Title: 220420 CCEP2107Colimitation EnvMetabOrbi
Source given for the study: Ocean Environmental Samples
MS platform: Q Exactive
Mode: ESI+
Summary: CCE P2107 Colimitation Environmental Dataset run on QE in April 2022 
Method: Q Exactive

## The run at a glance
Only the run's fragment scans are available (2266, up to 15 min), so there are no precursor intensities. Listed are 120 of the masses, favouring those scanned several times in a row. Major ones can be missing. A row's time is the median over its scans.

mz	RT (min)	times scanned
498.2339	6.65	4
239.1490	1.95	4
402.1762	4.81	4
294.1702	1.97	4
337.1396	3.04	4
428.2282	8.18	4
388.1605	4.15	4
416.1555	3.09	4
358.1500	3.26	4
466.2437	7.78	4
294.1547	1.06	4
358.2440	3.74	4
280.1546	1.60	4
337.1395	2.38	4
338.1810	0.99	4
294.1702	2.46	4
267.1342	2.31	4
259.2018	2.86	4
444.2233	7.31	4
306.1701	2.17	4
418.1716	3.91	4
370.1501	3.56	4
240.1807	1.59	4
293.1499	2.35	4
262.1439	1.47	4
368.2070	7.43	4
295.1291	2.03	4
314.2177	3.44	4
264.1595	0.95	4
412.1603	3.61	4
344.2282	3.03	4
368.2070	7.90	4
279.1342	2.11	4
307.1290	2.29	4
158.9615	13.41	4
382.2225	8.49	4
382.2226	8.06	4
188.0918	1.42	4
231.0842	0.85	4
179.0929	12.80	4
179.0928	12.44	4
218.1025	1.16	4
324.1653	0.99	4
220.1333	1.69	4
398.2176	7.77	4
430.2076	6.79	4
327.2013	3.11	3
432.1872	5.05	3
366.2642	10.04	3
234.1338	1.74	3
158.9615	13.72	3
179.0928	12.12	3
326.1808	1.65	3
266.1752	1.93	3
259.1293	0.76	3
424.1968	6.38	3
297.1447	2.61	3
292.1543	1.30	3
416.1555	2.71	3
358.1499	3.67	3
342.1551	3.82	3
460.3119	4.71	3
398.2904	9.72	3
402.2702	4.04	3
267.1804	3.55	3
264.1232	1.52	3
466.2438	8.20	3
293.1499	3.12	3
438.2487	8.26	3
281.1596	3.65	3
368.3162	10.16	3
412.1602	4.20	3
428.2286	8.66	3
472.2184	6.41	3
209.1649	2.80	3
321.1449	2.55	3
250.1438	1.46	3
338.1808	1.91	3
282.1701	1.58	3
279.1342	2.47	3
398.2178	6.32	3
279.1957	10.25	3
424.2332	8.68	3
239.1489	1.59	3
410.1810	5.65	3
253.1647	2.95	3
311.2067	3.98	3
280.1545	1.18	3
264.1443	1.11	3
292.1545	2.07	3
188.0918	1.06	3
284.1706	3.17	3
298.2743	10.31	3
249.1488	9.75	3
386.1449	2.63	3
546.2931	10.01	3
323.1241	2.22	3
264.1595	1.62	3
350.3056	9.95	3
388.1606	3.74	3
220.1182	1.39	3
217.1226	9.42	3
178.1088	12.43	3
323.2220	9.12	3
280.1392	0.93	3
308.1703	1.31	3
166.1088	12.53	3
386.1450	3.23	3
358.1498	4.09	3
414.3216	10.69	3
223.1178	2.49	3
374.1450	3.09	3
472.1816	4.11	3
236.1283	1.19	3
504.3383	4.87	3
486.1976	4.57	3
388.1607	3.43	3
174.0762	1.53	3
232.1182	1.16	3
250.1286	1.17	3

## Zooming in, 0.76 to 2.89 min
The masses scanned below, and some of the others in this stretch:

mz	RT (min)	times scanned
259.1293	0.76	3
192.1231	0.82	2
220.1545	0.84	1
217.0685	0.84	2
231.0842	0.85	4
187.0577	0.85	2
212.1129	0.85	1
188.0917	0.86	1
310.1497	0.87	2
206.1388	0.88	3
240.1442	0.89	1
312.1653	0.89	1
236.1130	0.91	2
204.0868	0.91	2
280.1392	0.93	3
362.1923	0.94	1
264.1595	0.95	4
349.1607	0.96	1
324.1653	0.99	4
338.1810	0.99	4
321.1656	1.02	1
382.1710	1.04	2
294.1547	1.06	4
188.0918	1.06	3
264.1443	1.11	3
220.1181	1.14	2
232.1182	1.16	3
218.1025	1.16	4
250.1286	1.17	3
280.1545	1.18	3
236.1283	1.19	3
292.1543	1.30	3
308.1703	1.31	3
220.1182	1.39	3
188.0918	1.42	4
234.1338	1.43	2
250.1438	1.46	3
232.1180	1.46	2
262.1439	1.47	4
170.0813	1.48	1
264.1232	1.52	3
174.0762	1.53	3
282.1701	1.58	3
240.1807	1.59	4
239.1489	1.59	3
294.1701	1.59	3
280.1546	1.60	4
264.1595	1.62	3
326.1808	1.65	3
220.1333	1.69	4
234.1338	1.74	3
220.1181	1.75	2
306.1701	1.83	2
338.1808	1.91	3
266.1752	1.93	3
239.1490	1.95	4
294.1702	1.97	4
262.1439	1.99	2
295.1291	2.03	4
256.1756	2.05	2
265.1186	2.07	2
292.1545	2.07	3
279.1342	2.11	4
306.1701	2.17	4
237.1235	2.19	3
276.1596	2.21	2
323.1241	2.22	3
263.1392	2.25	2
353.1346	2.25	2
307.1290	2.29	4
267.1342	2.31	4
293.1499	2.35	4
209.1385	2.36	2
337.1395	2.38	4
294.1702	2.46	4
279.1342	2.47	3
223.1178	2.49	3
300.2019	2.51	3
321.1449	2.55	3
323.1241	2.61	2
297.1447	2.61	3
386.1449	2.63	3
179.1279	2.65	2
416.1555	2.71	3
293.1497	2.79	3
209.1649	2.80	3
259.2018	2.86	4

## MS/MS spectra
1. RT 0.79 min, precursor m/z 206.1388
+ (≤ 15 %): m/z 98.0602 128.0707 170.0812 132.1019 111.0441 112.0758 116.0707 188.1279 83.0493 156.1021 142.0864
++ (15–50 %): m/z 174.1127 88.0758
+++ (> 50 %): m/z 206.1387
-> Ion formula C9H20NO4+; adduct and structure open. (p = 1.00).
Annotated peaks: 83.0493 C5H7O+; 88.0758 C4H10NO+; 98.0602 C5H8NO+; 111.0441 C6H7O2+; 112.0758 C6H10NO+; 116.0707 C5H10NO2+; 128.0707 C6H10NO2+; 132.1019 C6H14NO2+; 142.0864 C7H12NO2+; 156.1021 C8H14NO2+; 174.1127 C8H16NO3+; 188.1279 C9H18NO3+; 206.1387 C9H20NO4+ precursor

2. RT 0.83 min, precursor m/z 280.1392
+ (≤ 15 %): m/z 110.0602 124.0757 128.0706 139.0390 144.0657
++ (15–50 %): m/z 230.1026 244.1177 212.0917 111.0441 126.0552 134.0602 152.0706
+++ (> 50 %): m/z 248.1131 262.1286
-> C11H22NO7+; most likely C11H21NO7 as [M+H]+. No structure assigned. (p = 0.86).
Annotated peaks: 110.0602 C6H8NO+; 111.0441 C6H7O2+; 124.0757 C7H10NO+; 126.0552 C6H8NO2+; 128.0706 C6H10NO2+; 134.0602 C8H8NO+; 139.0390 C7H7O3+; 144.0657 C6H10NO3+; 152.0706 C8H10NO2+; 212.0917 C10H14NO4+; 230.1026 C10H16NO5+; 244.1177 C11H18NO5+; 248.1131 C10H18NO6+; 262.1286 C11H20NO6+

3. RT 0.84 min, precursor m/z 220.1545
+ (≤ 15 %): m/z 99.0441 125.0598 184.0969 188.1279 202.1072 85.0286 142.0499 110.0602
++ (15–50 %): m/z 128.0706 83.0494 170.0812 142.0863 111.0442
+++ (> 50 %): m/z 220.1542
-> C10H22NO4+; most likely C10H21NO4 as [M+H]+. No structure assigned. (p = 0.76).
Annotated peaks: 83.0494 C5H7O+; 85.0286 C4H5O2+; 99.0441 C5H7O2+; 110.0602 C6H8NO+; 111.0442 C6H7O2+; 125.0598 C7H9O2+; 142.0863 C7H12NO2+; 188.1279 C9H18NO3+; 220.1542 C10H22NO4+ precursor

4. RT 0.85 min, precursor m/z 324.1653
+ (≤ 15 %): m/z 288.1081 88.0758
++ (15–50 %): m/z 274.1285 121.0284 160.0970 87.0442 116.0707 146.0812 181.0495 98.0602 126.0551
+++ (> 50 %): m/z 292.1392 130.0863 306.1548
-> Ion formula C13H26NO8+; adduct and structure open. (p = 1.00). Class: Organooxygen compounds.
Annotated peaks: 87.0442 C4H7O2+; 88.0758 C4H10NO+; 98.0602 C5H8NO+; 116.0707 C5H10NO2+; 121.0284 C7H5O2+; 126.0551 C6H8NO2+; 130.0863 C6H12NO2+; 146.0812 C6H12NO3+; 160.0970 C7H14NO3+; 274.1285 C12H20NO6+; 292.1392 C12H22NO7+; 306.1548 C13H24NO7+

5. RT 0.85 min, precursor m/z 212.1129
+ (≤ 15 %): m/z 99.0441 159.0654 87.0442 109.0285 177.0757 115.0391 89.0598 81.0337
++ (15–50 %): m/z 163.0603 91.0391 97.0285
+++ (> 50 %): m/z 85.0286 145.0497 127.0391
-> Tentatively Methyl beta-galactoside, COC1OC(CO)C(O)C(O)C1O or a related isomer (C7H14O6, [M+NH4]+). (p = 0.51). Class: Organooxygen compounds.
Annotated peaks: 85.0286 C4H5O2+; 87.0442 C4H7O2+; 91.0391 C3H7O3+; 97.0285 C5H5O2+; 99.0441 C5H7O2+; 109.0285 C6H5O2+; 127.0391 C6H7O3+; 145.0497 C6H9O4+; 159.0654 C7H11O4+; 163.0603 C6H11O5+; 177.0757 C7H13O5+

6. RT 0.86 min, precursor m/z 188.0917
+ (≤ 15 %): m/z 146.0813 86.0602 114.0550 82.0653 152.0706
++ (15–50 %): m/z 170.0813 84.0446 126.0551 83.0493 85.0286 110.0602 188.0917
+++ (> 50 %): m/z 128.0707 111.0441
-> Ion formula C8H14NO4+; adduct and structure open. (p = 1.00). Class: Organooxygen compounds.
Annotated peaks: 82.0653 C5H8N+; 83.0493 C5H7O+; 84.0446 C4H6NO+; 85.0286 C4H5O2+; 86.0602 C4H8NO+; 110.0602 C6H8NO+; 111.0441 C6H7O2+; 114.0550 C5H8NO2+; 126.0551 C6H8NO2+; 128.0707 C6H10NO2+; 146.0813 C6H12NO3+; 152.0706 C8H10NO2+; 170.0813 C8H12NO3+; 188.0917 C8H14NO4+ precursor

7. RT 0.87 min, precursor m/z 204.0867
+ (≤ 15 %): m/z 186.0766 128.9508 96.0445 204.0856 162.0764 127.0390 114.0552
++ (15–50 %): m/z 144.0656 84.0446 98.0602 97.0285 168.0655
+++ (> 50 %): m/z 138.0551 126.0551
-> Ion formula C8H14NO5+; adduct and structure open. Possibly formed in the source. (p = 1.00).
Annotated peaks: 84.0446 C4H6NO+; 96.0445 C5H6NO+; 97.0285 C5H5O2+; 98.0602 C5H8NO+; 114.0552 C5H8NO2+; 126.0551 C6H8NO2+; 127.0390 C6H7O3+; 138.0551 C7H8NO2+; 144.0656 C6H10NO3+; 162.0764 C6H12NO4+; 168.0655 C8H10NO3+; 186.0766 C8H12NO4+; 204.0856 C8H14NO5+ precursor

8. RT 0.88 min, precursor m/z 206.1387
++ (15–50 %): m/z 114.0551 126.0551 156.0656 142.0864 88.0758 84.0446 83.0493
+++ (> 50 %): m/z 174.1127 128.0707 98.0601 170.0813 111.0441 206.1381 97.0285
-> Ion formula C9H20NO4+; adduct and structure open. (p = 1.00).
Annotated peaks: 83.0493 C5H7O+; 84.0446 C4H6NO+; 88.0758 C4H10NO+; 97.0285 C5H5O2+; 98.0601 C5H8NO+; 111.0441 C6H7O2+; 126.0551 C6H8NO2+; 128.0707 C6H10NO2+; 142.0864 C7H12NO2+; 174.1127 C8H16NO3+; 206.1381 C9H20NO4+ precursor

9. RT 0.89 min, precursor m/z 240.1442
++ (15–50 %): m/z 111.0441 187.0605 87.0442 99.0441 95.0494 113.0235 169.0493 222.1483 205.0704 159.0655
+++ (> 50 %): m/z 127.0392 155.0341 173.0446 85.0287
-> Ion formula probably C9H22NO6+. The call may need more than this one scan. (p = 0.80).
Annotated peaks: 85.0287 C4H5O2+; 87.0442 C4H7O2+; 95.0494 C6H7O+; 99.0441 C5H7O2+; 111.0441 C6H7O2+; 113.0235 C5H5O3+; 127.0392 C6H7O3+; 159.0655 C7H11O4+

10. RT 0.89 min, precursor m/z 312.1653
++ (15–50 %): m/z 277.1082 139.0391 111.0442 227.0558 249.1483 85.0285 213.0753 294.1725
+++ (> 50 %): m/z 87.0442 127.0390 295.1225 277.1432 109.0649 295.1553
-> Ion formula probably C12H26NO8+. This ion alone may not settle the call. (p = 0.81).
Annotated peaks: 85.0285 C4H5O2+; 87.0442 C4H7O2+; 109.0649 C7H9O+; 111.0442 C6H7O2+; 127.0390 C6H7O3+; 139.0391 C7H7O3+; 213.0753 C10H13O5+

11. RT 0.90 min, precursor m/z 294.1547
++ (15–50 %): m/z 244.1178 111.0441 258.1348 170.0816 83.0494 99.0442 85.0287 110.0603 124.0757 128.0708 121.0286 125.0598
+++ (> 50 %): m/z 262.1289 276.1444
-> C12H24NO7+; most likely C12H23NO7 as [M+H]+. No structure assigned. (p = 0.96).
Annotated peaks: 83.0494 C5H7O+; 85.0287 C4H5O2+; 99.0442 C5H7O2+; 110.0603 C6H8NO+; 111.0441 C6H7O2+; 121.0286 C7H5O2+; 124.0757 C7H10NO+; 125.0598 C7H9O2+; 128.0708 C6H10NO2+; 244.1178 C11H18NO5+; 258.1348 C12H20NO5+; 262.1289 C11H20NO6+; 276.1444 C12H22NO6+

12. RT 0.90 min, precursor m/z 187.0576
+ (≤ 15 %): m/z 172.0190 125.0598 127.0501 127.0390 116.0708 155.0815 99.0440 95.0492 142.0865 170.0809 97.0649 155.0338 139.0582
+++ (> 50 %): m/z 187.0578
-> C6H12NaO5+; most likely C6H12O5 as [M+Na]+. No structure assigned.

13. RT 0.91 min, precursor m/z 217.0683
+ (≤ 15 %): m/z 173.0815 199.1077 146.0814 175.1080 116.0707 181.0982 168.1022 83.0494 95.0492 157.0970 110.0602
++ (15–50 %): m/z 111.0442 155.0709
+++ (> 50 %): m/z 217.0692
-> Comes out with scan 5, and together they fit one molecule, C7H14O6, as [M+NH4]+ there and [M+Na]+ here. Without that clue: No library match. No formula scored well. By mass alone: 110.0602 C6H8NO+.

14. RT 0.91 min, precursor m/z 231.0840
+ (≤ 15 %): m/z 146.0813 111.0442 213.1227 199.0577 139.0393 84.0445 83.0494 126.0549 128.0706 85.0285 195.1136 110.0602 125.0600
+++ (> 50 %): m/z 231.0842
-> Ion formula probably C8H16NaO6+.

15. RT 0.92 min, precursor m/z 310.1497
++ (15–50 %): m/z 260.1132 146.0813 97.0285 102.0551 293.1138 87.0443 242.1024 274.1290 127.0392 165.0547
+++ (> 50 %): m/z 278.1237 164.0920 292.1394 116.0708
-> Ion formula C12H24NO8+; adduct and structure open. (p = 0.99).
Annotated peaks: 87.0443 C4H7O2+; 97.0285 C5H5O2+; 102.0551 C4H8NO2+; 116.0708 C5H10NO2+; 127.0392 C6H7O3+; 146.0813 C6H12NO3+; 164.0920 C6H14NO4+; 165.0547 C9H9O3+; 242.1024 C11H16NO5+; 260.1132 C11H18NO6+; 274.1290 C12H20NO6+; 278.1237 C11H20NO7+; 292.1394 C12H22NO7+

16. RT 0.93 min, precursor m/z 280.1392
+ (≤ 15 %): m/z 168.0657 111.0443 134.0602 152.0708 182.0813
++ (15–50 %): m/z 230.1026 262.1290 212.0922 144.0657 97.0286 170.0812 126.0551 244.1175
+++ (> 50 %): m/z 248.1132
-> C11H22NO7+; most likely C11H21NO7 as [M+H]+. No structure assigned. (p = 0.96).
Annotated peaks: 97.0286 C5H5O2+; 111.0443 C6H7O2+; 126.0551 C6H8NO2+; 134.0602 C8H8NO+; 144.0657 C6H10NO3+; 152.0708 C8H10NO2+; 168.0657 C8H10NO3+; 170.0812 C8H12NO3+; 182.0813 C9H12NO3+; 212.0922 C10H14NO4+; 230.1026 C10H16NO5+; 244.1175 C11H18NO5+; 248.1132 C10H18NO6+; 262.1290 C11H20NO6+

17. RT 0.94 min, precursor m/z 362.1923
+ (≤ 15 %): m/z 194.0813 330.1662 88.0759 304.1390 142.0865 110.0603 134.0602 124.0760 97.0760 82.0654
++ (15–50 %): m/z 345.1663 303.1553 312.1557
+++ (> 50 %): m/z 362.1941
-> C15H28N3O7+; most likely C15H27N3O7 as [M+H]+. No structure assigned. (p = 0.80).
Annotated peaks: 82.0654 C5H8N+; 88.0759 C4H10NO+; 97.0760 C5H9N2+; 110.0603 C6H8NO+; 124.0760 C7H10NO+; 134.0602 C8H8NO+; 142.0865 C7H12NO2+; 194.0813 C10H12NO3+; 303.1553 C13H23N2O6+; 304.1390 C13H22NO7+; 312.1557 C14H22N3O5+; 330.1662 C14H24N3O6+; 345.1663 C15H25N2O7+; 362.1941 C15H28N3O7+ precursor

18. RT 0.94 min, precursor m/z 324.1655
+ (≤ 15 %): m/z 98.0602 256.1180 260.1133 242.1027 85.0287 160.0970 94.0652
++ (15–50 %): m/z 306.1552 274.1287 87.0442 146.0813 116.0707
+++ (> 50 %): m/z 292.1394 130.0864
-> Ion formula C13H26NO8+; adduct and structure open. (p = 1.00). Class: Organooxygen compounds.
Annotated peaks: 85.0287 C4H5O2+; 87.0442 C4H7O2+; 94.0652 C6H8N+; 98.0602 C5H8NO+; 116.0707 C5H10NO2+; 130.0864 C6H12NO2+; 146.0813 C6H12NO3+; 160.0970 C7H14NO3+; 242.1027 C11H16NO5+; 256.1180 C12H18NO5+; 260.1133 C11H18NO6+; 274.1287 C12H20NO6+; 292.1394 C12H22NO7+; 306.1552 C13H24NO7+

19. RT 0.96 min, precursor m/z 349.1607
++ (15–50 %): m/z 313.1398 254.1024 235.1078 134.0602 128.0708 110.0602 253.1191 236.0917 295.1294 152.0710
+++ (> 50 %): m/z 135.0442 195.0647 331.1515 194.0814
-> C14H25N2O8+; most likely C14H24N2O8 as [M+H]+. No structure assigned. (p = 0.91).
Annotated peaks: 110.0602 C6H8NO+; 128.0708 C6H10NO2+; 134.0602 C8H8NO+; 135.0442 C8H7O2+; 152.0710 C8H10NO2+; 235.1078 C12H15N2O3+; 236.0917 C12H14NO4+; 253.1191 C12H17N2O4+; 254.1024 C12H16NO5+; 295.1294 C14H19N2O5+; 313.1398 C14H21N2O6+

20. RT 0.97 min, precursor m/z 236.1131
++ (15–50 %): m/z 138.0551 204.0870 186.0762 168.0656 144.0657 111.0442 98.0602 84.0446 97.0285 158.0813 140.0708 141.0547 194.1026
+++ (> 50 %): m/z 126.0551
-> Likely Methyl 2-acetamido-2-deoxy-glucopyranoside, COC1OC(CO)C(O)C(O)C1NC(C)=O or a close isomer (C9H17NO6, [M+H]+). (p = 0.74). Class: Organooxygen compounds.
Annotated peaks: 84.0446 C4H6NO+; 97.0285 C5H5O2+; 98.0602 C5H8NO+; 111.0442 C6H7O2+; 126.0551 C6H8NO2+; 138.0551 C7H8NO2+; 140.0708 C7H10NO2+; 141.0547 C7H9O3+; 144.0657 C6H10NO3+; 158.0813 C7H12NO3+; 168.0656 C8H10NO3+; 186.0762 C8H12NO4+; 194.1026 C7H16NO5+; 204.0870 C8H14NO5+

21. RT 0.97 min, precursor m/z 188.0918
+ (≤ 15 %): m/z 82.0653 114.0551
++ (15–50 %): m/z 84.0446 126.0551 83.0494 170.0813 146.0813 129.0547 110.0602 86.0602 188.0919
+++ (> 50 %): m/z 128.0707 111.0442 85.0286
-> Ion formula C8H14NO4+; adduct and structure open. (p = 1.00). Class: Organooxygen compounds. Possibly formed in the source.
Annotated peaks: 82.0653 C5H8N+; 83.0494 C5H7O+; 84.0446 C4H6NO+; 85.0286 C4H5O2+; 86.0602 C4H8NO+; 110.0602 C6H8NO+; 111.0442 C6H7O2+; 114.0551 C5H8NO2+; 126.0551 C6H8NO2+; 128.0707 C6H10NO2+; 129.0547 C6H9O3+; 146.0813 C6H12NO3+; 170.0813 C8H12NO3+; 188.0919 C8H14NO4+ precursor

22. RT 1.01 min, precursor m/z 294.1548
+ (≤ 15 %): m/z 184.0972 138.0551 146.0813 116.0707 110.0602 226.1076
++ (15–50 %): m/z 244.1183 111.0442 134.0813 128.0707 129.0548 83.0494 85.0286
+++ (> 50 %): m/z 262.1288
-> C12H24NO7+; most likely C12H23NO7 as [M+H]+. No structure assigned. (p = 0.98). Class: Organooxygen compounds.
Annotated peaks: 83.0494 C5H7O+; 85.0286 C4H5O2+; 110.0602 C6H8NO+; 111.0442 C6H7O2+; 116.0707 C5H10NO2+; 128.0707 C6H10NO2+; 129.0548 C6H9O3+; 134.0813 C5H12NO3+; 138.0551 C7H8NO2+; 146.0813 C6H12NO3+; 184.0972 C9H14NO3+; 226.1076 C11H16NO4+; 244.1183 C11H18NO5+; 262.1288 C11H20NO6+

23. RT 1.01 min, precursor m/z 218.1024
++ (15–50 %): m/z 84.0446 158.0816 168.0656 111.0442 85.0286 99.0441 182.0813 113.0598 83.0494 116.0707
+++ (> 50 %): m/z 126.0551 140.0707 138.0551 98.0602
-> Ion formula C9H16NO5+; adduct and structure open. (p = 1.00).
Annotated peaks: 83.0494 C5H7O+; 84.0446 C4H6NO+; 85.0286 C4H5O2+; 98.0602 C5H8NO+; 99.0441 C5H7O2+; 111.0442 C6H7O2+; 113.0598 C6H9O2+; 116.0707 C5H10NO2+; 126.0551 C6H8NO2+; 138.0551 C7H8NO2+; 140.0707 C7H10NO2+; 158.0816 C7H12NO3+; 168.0656 C8H10NO3+; 182.0813 C9H12NO3+

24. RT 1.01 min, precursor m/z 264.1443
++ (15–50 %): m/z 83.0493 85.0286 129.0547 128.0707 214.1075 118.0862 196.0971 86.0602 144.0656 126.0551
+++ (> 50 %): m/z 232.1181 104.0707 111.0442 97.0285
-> Ion formula C11H22NO6+; adduct and structure open. (p = 0.91).
Annotated peaks: 83.0493 C5H7O+; 85.0286 C4H5O2+; 86.0602 C4H8NO+; 97.0285 C5H5O2+; 104.0707 C4H10NO2+; 111.0442 C6H7O2+; 118.0862 C5H12NO2+; 126.0551 C6H8NO2+; 128.0707 C6H10NO2+; 129.0547 C6H9O3+; 144.0656 C6H10NO3+; 196.0971 C10H14NO3+; 214.1075 C10H16NO4+; 232.1181 C10H18NO5+

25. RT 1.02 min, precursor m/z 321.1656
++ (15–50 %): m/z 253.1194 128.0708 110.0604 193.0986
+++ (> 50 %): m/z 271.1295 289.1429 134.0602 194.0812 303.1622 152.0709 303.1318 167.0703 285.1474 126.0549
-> Ion formula probably C13H25N2O7+. (p = 0.76).
Annotated peaks: 110.0604 C6H8NO+; 126.0549 C6H8NO2+; 128.0708 C6H10NO2+; 134.0602 C8H8NO+; 152.0709 C8H10NO2+; 167.0703 C9H11O3+; 194.0812 C10H12NO3+; 253.1194 C12H17N2O4+; 271.1295 C12H19N2O5+; 303.1318 C13H21NO7+•

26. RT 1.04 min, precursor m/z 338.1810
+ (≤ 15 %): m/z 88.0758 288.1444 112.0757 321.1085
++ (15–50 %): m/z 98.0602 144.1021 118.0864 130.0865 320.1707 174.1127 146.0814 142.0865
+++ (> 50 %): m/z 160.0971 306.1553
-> Ion formula C14H28NO8+; adduct and structure open. (p = 1.00). Class: Organooxygen compounds.
Annotated peaks: 88.0758 C4H10NO+; 98.0602 C5H8NO+; 112.0757 C6H10NO+; 118.0864 C5H12NO2+; 130.0865 C6H12NO2+; 142.0865 C7H12NO2+; 144.1021 C7H14NO2+; 146.0814 C6H12NO3+; 160.0971 C7H14NO3+; 174.1127 C8H16NO3+; 288.1444 C13H22NO6+; 306.1553 C13H24NO7+; 320.1707 C14H26NO7+

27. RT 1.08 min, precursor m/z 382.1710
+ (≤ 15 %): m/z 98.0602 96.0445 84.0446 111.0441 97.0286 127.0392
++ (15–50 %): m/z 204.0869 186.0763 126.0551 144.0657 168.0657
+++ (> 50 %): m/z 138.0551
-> C15H28NO10+; most likely C15H27NO10 as [M+H]+. No structure assigned. (p = 0.99). Class: Organooxygen compounds.
Annotated peaks: 84.0446 C4H6NO+; 96.0445 C5H6NO+; 98.0602 C5H8NO+; 111.0441 C6H7O2+; 126.0551 C6H8NO2+; 138.0551 C7H8NO2+; 144.0657 C6H10NO3+; 168.0657 C8H10NO3+; 186.0763 C8H12NO4+; 204.0869 C8H14NO5+

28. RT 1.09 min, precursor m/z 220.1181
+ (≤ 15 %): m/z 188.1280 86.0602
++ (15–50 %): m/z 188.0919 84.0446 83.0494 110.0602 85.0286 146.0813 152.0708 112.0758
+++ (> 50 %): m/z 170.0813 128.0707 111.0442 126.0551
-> C9H18NO5+; most likely C9H17NO5 as [M+H]+. No structure assigned. (p = 0.99). Class: Organooxygen compounds.
Annotated peaks: 83.0494 C5H7O+; 84.0446 C4H6NO+; 85.0286 C4H5O2+; 86.0602 C4H8NO+; 110.0602 C6H8NO+; 111.0442 C6H7O2+; 112.0758 C6H10NO+; 126.0551 C6H8NO2+; 128.0707 C6H10NO2+; 146.0813 C6H12NO3+; 152.0708 C8H10NO2+; 170.0813 C8H12NO3+; 188.0919 C8H14NO4+

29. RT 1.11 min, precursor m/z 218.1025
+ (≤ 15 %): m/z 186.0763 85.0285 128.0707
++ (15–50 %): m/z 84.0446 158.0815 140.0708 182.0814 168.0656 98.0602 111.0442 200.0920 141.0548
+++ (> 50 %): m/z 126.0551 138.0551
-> Ion formula C9H16NO5+; adduct and structure open. (p = 1.00).
Annotated peaks: 84.0446 C4H6NO+; 85.0285 C4H5O2+; 98.0602 C5H8NO+; 111.0442 C6H7O2+; 126.0551 C6H8NO2+; 128.0707 C6H10NO2+; 138.0551 C7H8NO2+; 140.0708 C7H10NO2+; 141.0548 C7H9O3+; 158.0815 C7H12NO3+; 168.0656 C8H10NO3+; 182.0814 C9H12NO3+; 186.0763 C8H12NO4+; 200.0920 C9H14NO4+

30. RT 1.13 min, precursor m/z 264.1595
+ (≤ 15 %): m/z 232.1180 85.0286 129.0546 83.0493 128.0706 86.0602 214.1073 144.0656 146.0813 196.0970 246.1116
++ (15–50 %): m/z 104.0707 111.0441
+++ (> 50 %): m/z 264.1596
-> Ion formula C15H22NO3+; adduct and structure open. (p = 1.00).
Annotated peaks: 83.0493 C5H7O+; 85.0286 C4H5O2+; 86.0602 C4H8NO+; 104.0707 C4H10NO2+; 111.0441 C6H7O2+; 128.0706 C6H10NO2+; 129.0546 C6H9O3+; 144.0656 C6H10NO3+; 146.0813 C6H12NO3+; 196.0970 C10H14NO3+; 264.1596 C15H22NO3+ precursor

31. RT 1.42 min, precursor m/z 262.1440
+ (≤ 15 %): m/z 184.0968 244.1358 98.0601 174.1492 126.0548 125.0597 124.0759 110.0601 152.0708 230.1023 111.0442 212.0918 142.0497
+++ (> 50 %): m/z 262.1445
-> Ion formula C15H20NO3+; adduct and structure open. (p = 0.98).
Annotated peaks: 98.0601 C5H8NO+; 110.0601 C6H8NO+; 111.0442 C6H7O2+; 124.0759 C7H10NO+; 125.0597 C7H9O2+; 126.0548 C6H8NO2+; 142.0497 C6H8NO3+; 152.0708 C8H10NO2+; 184.0968 C9H14NO3+; 262.1445 C15H20NO3+ precursor

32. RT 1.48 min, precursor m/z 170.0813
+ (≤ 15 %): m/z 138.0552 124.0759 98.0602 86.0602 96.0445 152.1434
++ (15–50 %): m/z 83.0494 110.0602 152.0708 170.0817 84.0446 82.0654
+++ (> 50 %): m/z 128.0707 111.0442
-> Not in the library, but it fragments like 2-Acetamidophenol (CC(=O)Nc1ccccc1O) offset by +18.0106 = +H2O. That gives C8H12NO3+. Treat the relationship as a lead only.
Annotated peaks: 82.0654 C5H8N+; 83.0494 C5H7O+; 98.0602 C5H8NO+; 110.0602 C6H8NO+; 111.0442 C6H7O2+; 128.0707 C6H10NO2+; 152.0708 C8H10NO2+; 170.0817 C8H12NO3+ precursor

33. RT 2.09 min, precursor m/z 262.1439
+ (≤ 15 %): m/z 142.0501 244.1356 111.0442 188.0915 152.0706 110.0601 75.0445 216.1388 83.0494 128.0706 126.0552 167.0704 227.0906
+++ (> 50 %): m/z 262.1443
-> Ion formula C15H20NO3+; adduct and structure open. (p = 0.98).
Annotated peaks: 75.0445 C3H7O2+; 83.0494 C5H7O+; 110.0601 C6H8NO+; 111.0442 C6H7O2+; 126.0552 C6H8NO2+; 128.0706 C6H10NO2+; 142.0501 C6H8NO3+; 152.0706 C8H10NO2+; 167.0704 C9H11O3+; 216.1388 C14H18NO+; 262.1443 C15H20NO3+ precursor

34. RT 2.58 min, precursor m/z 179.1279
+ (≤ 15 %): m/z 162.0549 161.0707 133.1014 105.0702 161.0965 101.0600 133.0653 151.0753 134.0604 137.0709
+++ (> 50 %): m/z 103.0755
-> C8H19O4+; most likely C8H18O4 as [M+H]+. No structure assigned. (p = 0.96).
Annotated peaks: 101.0600 C5H9O2+; 103.0755 C5H11O2+
Possible structures for C8H18O4 [M+H]+ (probability): 2-(2-(2-ethoxyethoxy)ethoxy)ethanol, COCCOCCOCCOC: 0.13; 3-[3-(2-hydroxyethoxy)propoxy]propan-1-ol, OCCCOCCCOCCO: 0.04; other: 0.83

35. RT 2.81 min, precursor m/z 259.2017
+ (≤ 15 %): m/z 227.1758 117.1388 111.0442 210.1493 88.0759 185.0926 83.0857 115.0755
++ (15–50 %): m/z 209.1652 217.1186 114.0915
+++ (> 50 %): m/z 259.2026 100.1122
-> Tentatively 7-(6-aminohexylamino)-7-oxoheptanoic acid, NCCCCCCNC(=O)CCCCCC(=O)O or a related isomer (C13H26N2O3, [M+H]+). (p = 0.52). Class: Fatty Acyls.
Annotated peaks: 88.0759 C4H10NO+; 100.1122 C6H14N+; 111.0442 C6H7O2+; 114.0915 C6H12NO+; 117.1388 C6H17N2+; 209.1652 C12H21N2O+; 210.1493 C12H20NO2+; 227.1758 C12H23N2O2+; 259.2026 C13H27N2O3+ precursor
Possible structures for C13H26N2O3 [M+H]+ (probability): 7-(6-aminohexylamino)-7-oxoheptanoic acid, NCCCCCCNC(=O)CCCCCC(=O)O: 0.27; methyl 6-(6-aminohexylamino)-6-oxohexanoate, COC(=O)CCCCC(=O)NCCCCCCN: 0.04; other: 0.69

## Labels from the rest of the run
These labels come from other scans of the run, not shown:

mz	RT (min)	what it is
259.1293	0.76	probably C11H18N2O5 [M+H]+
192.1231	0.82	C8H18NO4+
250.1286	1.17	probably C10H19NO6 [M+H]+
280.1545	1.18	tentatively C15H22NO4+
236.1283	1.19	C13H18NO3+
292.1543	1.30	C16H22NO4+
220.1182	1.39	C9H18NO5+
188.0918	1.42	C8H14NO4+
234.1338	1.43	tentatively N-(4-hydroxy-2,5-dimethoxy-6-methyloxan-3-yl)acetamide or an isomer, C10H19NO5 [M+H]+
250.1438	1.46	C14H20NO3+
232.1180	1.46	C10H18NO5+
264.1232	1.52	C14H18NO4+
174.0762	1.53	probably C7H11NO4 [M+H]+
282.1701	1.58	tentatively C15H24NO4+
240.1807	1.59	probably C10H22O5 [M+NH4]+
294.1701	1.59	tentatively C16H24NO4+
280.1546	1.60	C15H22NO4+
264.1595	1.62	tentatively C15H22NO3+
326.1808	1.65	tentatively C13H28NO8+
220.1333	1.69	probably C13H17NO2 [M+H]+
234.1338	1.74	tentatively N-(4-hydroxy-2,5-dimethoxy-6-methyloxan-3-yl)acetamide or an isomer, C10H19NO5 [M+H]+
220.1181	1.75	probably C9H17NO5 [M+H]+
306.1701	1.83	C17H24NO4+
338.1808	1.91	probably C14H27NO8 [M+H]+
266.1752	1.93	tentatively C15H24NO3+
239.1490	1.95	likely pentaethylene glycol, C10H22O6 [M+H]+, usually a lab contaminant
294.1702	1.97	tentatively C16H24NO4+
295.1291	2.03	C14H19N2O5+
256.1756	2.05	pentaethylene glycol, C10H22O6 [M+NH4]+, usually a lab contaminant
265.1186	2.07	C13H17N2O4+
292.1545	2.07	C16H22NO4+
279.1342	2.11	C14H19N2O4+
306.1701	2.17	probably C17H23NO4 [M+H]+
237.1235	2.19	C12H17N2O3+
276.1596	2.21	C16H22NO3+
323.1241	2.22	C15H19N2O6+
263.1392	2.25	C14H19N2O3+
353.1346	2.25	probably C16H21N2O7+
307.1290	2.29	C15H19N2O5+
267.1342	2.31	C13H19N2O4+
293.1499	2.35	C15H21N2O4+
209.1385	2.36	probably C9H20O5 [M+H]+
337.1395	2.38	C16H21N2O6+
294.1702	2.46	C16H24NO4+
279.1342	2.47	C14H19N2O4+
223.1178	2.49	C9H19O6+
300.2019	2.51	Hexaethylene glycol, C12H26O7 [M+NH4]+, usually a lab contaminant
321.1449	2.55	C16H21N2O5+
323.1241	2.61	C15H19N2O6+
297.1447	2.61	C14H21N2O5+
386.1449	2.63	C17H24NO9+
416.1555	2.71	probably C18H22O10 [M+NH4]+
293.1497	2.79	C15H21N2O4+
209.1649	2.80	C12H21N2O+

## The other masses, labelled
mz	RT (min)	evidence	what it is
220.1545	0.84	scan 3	probably C10H21NO4 [M+H]+
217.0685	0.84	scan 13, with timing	probably [M+Na]+ of the molecule that gives 212.1129 (tentatively Methyl beta-galactoside or an isomer)
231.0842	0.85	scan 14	tentatively C8H16NaO6+
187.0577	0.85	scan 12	probably C6H12O5 [M+Na]+
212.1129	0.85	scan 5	tentatively Methyl beta-galactoside or an isomer, C7H14O6 [M+NH4]+
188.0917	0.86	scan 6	C8H14NO4+
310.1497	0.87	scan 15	C12H24NO8+
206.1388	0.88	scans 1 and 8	C9H20NO4+
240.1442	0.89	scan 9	tentatively C9H22NO6+
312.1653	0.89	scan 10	tentatively C12H26NO8+
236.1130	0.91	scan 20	likely Methyl 2-acetamido-2-deoxy-glucopyranoside or an isomer, C9H17NO6 [M+H]+
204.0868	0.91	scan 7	C8H14NO5+
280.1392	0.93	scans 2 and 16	probably C11H21NO7 [M+H]+
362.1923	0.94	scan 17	probably C15H27N3O7 [M+H]+
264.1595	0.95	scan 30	C15H22NO3+
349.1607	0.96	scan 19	probably C14H24N2O8 [M+H]+
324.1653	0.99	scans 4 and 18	C13H26NO8+
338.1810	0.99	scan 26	C14H28NO8+
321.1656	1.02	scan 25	tentatively C13H25N2O7+
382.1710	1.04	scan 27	probably C15H27NO10 [M+H]+
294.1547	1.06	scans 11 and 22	probably C12H23NO7 [M+H]+
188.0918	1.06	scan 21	C8H14NO4+
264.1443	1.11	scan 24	C11H22NO6+
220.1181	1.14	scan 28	probably C9H17NO5 [M+H]+
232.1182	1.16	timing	probably [M+H-H2O]+ of the molecule that gives 250.1286 (C10H19NO6)
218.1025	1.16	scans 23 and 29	C9H16NO5+
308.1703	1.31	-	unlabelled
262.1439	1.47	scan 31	C15H20NO3+
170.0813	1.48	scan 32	C8H12NO3+
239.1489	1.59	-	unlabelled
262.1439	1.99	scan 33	C15H20NO3+
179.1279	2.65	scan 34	probably C8H18O4 [M+H]+, in a PEG-type series, so probably a contaminant
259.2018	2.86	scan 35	tentatively 7-(6-aminohexylamino)-7-oxoheptanoic acid or an isomer, C13H26N2O3 [M+H]+, usually a lab contaminant

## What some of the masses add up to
- At 0.85 min, 2 masses probably come from one molecule, tentatively Methyl beta-galactoside or an isomer (C7H14O6): 212.1129 [M+NH4]+ and 217.0685 [M+Na]+.
- At 1.17 min, 2 masses probably come from one molecule, C10H19NO6: 250.1286 [M+H]+ and 232.1182 [M+H-H2O]+.